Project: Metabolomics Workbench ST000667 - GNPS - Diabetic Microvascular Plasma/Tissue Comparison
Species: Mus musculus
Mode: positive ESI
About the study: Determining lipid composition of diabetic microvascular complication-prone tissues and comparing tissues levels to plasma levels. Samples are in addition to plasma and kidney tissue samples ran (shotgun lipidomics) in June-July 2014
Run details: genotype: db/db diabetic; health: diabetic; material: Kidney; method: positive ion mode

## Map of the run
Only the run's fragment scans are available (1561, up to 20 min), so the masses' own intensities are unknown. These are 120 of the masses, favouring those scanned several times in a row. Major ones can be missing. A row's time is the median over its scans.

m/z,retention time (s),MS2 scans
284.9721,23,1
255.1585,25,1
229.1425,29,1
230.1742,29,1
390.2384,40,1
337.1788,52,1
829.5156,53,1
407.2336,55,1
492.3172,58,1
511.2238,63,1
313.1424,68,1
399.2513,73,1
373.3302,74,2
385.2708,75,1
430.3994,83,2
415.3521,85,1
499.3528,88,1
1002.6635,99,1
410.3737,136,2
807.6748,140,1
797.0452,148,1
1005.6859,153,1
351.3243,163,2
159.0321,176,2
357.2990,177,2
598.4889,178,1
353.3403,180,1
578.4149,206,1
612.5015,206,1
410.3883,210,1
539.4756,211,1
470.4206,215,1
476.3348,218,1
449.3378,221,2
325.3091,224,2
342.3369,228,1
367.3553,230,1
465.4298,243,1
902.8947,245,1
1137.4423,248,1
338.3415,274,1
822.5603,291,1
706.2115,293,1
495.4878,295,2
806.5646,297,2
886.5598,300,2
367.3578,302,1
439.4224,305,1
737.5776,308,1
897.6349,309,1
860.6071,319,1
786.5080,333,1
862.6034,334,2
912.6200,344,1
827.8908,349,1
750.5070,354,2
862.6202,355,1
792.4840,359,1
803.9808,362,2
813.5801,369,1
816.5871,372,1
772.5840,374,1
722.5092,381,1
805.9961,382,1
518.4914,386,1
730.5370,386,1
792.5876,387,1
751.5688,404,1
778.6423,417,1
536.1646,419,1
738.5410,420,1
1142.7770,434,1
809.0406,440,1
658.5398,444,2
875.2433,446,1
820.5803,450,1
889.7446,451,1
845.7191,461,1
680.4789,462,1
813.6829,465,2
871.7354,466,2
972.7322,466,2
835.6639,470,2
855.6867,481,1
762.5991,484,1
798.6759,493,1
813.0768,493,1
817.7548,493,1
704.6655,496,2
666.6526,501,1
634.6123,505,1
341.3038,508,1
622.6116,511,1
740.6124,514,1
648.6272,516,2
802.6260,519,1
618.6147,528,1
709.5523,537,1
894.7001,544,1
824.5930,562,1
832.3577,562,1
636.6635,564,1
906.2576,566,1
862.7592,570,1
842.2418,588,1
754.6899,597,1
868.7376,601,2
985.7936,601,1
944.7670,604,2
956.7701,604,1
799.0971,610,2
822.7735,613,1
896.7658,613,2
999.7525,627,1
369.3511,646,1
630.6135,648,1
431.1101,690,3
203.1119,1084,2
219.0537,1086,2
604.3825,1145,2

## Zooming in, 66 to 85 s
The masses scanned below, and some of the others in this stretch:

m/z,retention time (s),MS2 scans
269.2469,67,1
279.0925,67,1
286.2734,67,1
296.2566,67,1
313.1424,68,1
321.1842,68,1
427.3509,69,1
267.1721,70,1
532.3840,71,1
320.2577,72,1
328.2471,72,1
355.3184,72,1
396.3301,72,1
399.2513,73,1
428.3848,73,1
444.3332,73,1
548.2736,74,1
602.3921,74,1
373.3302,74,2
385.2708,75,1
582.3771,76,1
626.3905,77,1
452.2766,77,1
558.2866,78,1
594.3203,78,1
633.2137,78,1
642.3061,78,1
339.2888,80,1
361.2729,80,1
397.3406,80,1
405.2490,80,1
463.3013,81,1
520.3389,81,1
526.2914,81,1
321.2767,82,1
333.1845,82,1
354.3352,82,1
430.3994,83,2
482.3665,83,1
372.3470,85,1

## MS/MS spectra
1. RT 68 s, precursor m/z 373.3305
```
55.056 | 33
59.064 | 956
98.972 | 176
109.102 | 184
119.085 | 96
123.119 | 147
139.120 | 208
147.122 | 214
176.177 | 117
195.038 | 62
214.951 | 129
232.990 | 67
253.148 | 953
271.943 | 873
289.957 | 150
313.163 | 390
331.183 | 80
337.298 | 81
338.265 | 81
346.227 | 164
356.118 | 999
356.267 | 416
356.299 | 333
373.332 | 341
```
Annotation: Best ion formula, uncertain: C22H45O4+. A better scan would help confirm this. Some main peaks are unassigned, so the spectrum may be mixed.

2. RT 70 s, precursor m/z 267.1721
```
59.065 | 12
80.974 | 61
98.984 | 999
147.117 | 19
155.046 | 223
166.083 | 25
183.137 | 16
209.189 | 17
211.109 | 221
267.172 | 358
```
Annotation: Tributyl phosphate, CCCCOP(=O)(OCCCC)OCCCC; C12H27O4P, [M+H]+. No standard was run. Likely class: Organic phosphoric acids and derivatives.
Peak formulas, by exact mass: 80.974 H2O3P+ | 98.984 H4O4P+ | 211.109 C8H20O4P+ (*OP(=O)(OCCCC)OCCCC) | 267.172 C12H28O4P+ (precursor)
Structure candidates for C12H27O4P [M+H]+, most likely first: Tributyl phosphate, CCCCOP(=O)(OCCCC)OCCCC, p=0.92 | not listed, p=0.08

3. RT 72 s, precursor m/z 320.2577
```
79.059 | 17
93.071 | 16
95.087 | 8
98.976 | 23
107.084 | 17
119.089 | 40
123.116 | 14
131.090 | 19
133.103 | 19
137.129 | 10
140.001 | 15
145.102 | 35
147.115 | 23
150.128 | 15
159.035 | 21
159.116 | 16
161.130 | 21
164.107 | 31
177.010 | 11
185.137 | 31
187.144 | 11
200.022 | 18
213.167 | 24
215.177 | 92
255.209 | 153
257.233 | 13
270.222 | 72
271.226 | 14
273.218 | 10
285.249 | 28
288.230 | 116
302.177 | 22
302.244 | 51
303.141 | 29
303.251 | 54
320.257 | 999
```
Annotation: The ion is C20H34NO2+.

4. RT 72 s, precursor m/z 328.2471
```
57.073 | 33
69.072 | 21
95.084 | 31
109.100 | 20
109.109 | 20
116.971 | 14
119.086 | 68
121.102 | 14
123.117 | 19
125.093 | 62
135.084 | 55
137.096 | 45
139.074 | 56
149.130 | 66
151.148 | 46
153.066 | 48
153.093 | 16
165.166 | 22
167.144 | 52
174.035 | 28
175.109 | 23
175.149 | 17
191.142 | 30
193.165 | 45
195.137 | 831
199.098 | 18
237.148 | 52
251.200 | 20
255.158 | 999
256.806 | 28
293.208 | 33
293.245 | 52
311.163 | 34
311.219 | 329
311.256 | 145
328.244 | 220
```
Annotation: Best ion formula, uncertain: C18H34NO4+. This spectrum alone may not be enough to confirm it.
Peak formulas, by exact mass: 119.086 C9H11+ | 137.096 C9H13O+ | 151.148 C11H19+ | 167.144 C11H19O+ | 195.137 C12H19O2+ | 255.158 C14H23O4+

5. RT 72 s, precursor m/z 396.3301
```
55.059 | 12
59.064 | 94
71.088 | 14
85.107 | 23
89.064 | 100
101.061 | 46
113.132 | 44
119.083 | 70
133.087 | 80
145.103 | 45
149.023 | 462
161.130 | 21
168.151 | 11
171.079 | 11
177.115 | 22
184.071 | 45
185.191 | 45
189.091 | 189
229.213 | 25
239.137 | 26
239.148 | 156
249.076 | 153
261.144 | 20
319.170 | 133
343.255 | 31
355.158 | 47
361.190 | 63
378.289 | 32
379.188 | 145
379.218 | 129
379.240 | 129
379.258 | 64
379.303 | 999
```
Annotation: The ion is C20H46NO6+. A better scan would help confirm this.

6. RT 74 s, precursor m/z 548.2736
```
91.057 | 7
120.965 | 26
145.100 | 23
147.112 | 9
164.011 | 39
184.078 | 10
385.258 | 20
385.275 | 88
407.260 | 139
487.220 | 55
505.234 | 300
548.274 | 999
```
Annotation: Tentatively the lipid LPE 22:6 (C27H44NO7P, [M+Na]+).
Peak formulas, by exact mass: 407.260 C23H38NO3P+• | 487.220 C25H37NaO6P+ | 505.234 C25H39NaO7P+ | 548.274 C27H44NNaO7P+ (precursor)

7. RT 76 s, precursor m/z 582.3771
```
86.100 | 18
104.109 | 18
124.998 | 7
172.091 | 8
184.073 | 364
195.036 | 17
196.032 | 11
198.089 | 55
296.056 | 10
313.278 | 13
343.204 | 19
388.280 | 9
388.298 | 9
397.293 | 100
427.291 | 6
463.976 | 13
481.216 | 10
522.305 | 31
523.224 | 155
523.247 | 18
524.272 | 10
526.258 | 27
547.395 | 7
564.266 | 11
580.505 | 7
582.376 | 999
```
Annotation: Tentatively the lipid PC 20:0;O (C28H56NO9P, [M+H]+).
Peak formulas, by exact mass: 184.073 C5H15NO4P+ | 198.089 C6H17NO4P+ | 397.293 C23H41O5+ | 582.376 C28H57NO9P+ (precursor)

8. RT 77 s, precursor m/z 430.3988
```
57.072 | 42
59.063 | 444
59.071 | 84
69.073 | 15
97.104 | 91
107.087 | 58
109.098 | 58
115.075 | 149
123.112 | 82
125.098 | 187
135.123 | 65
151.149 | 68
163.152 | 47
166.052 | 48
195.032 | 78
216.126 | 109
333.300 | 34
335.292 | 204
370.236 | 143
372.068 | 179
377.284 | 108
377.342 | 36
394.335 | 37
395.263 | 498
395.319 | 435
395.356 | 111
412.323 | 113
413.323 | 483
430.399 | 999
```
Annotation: Small ions: 151.149 C11H19+, 107.087 C8H11+. No confident formula. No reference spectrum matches.

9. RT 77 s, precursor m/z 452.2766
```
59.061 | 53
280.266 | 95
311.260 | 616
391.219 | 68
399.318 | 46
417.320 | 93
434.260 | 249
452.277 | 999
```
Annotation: LPE 16:1, C21H42NO7P, [M+H]+; lysophosphatidylethanolamine by its class-specific fragments. The chain is known only by its carbons and double bonds.
Peak formulas, by exact mass: 280.266 C18H34NO+ | 311.260 C19H35O3+ | 452.277 C21H43NO7P+ (precursor)

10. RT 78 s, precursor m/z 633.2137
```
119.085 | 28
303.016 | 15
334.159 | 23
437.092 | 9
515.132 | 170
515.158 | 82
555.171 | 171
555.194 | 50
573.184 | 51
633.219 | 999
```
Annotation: Neutral losses: C6H6 to 555.171. Small ions: 119.085 C9H11+. No confident formula. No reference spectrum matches.

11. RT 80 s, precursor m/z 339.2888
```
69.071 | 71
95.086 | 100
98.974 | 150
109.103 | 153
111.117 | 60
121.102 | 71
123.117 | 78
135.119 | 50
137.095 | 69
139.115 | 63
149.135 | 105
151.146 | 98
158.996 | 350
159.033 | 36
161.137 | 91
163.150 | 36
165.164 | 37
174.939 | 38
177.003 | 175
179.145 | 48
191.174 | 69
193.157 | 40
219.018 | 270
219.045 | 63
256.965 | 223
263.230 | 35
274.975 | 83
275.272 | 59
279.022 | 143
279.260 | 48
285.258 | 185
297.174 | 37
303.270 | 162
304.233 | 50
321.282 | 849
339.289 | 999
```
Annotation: The ion is C21H39O3+.

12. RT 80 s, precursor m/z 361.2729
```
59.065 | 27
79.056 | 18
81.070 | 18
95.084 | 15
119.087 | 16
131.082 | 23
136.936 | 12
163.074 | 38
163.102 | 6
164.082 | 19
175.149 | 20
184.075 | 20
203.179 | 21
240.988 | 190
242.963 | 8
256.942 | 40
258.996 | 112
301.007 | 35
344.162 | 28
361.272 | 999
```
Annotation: Best ion formula, uncertain: C23H37O3+. A better scan would help confirm this.

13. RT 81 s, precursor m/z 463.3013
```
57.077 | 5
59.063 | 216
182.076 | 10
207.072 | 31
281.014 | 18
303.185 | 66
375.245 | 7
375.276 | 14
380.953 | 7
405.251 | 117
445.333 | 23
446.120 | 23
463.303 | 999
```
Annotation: Best ion formula, uncertain: C25H44NaO6+. Another ion of the same compound would help confirm this.

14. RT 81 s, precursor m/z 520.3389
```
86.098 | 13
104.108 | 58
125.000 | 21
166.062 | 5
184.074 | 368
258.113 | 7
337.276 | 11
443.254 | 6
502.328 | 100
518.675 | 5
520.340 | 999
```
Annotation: lysophosphatidylcholine; LPC 18:2; C26H50NO7P; [M+H]+.
Peak formulas, by exact mass: 104.108 C5H14NO+ | 125.000 C2H6O4P+ | 184.074 C5H15NO4P+ | 502.328 C26H49NO6P+ | 520.340 C26H51NO7P+ (precursor)

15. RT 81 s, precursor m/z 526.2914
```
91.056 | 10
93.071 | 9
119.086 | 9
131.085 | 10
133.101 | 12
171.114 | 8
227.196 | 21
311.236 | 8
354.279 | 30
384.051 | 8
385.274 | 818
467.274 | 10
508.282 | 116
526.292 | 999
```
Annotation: LPE 22:6, C27H44NO7P, [M+H]+; lysophosphatidylethanolamine by its class-specific fragments.
Peak formulas, by exact mass: 385.274 C25H37O3+ | 508.282 C27H43NO6P+ | 526.292 C27H45NO7P+ (precursor)

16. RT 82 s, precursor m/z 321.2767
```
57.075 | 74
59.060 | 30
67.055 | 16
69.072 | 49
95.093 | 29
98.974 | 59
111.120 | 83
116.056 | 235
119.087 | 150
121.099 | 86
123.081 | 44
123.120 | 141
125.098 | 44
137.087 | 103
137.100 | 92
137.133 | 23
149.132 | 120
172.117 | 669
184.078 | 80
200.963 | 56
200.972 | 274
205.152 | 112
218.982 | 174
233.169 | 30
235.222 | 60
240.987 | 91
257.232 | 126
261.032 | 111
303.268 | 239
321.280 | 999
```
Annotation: Neutral losses: H2O to 303.268. Small ions: 119.087 C9H11+. No confident formula. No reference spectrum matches.

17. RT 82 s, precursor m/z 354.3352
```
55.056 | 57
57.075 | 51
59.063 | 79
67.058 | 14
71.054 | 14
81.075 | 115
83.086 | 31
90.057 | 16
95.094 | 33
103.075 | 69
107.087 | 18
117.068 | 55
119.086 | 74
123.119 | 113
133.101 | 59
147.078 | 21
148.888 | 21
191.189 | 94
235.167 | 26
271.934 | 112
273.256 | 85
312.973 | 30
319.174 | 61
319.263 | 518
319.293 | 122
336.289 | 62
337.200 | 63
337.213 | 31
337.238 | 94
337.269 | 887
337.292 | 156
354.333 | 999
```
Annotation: Small ions: 133.101 C10H13+, 119.086 C9H11+. No confident formula. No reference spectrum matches.

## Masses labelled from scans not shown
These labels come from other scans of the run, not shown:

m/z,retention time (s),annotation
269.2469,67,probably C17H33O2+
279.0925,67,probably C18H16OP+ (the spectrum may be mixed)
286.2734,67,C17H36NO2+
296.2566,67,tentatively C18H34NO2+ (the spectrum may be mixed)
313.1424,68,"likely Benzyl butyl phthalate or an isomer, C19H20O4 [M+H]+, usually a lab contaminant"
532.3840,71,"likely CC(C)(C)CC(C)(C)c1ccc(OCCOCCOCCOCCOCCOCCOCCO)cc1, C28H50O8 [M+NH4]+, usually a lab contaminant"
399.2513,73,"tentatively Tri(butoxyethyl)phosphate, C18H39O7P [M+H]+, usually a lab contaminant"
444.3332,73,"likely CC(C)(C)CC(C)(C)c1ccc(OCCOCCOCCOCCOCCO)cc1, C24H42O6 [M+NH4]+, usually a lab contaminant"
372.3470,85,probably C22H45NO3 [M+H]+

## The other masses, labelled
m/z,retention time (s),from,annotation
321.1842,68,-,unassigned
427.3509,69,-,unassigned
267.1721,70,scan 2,"Tributyl phosphate, C12H27O4P [M+H]+, usually a lab contaminant"
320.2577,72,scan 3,probably C20H34NO2+
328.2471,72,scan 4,tentatively C18H34NO4+
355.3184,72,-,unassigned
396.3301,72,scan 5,probably C20H46NO6+
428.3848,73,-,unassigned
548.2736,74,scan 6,"tentatively LPE 22:6, C27H44NO7P [M+Na]+"
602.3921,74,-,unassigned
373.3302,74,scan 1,tentatively C22H45O4+ (the spectrum may be mixed)
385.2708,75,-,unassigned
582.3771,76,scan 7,"tentatively PC 20:0;O, C28H56NO9P [M+H]+"
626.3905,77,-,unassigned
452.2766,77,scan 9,"LPE 16:1, C21H42NO7P [M+H]+"
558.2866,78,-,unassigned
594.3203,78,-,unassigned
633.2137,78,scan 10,unassigned
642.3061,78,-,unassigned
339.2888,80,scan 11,probably C21H39O3+
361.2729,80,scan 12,tentatively C23H37O3+
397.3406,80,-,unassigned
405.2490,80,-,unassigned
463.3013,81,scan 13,tentatively C25H44NaO6+
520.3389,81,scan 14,"LPC 18:2, C26H50NO7P [M+H]+"
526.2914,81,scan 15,"LPE 22:6, C27H44NO7P [M+H]+"
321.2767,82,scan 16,unassigned
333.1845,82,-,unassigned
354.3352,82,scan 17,unassigned
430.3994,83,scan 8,unassigned
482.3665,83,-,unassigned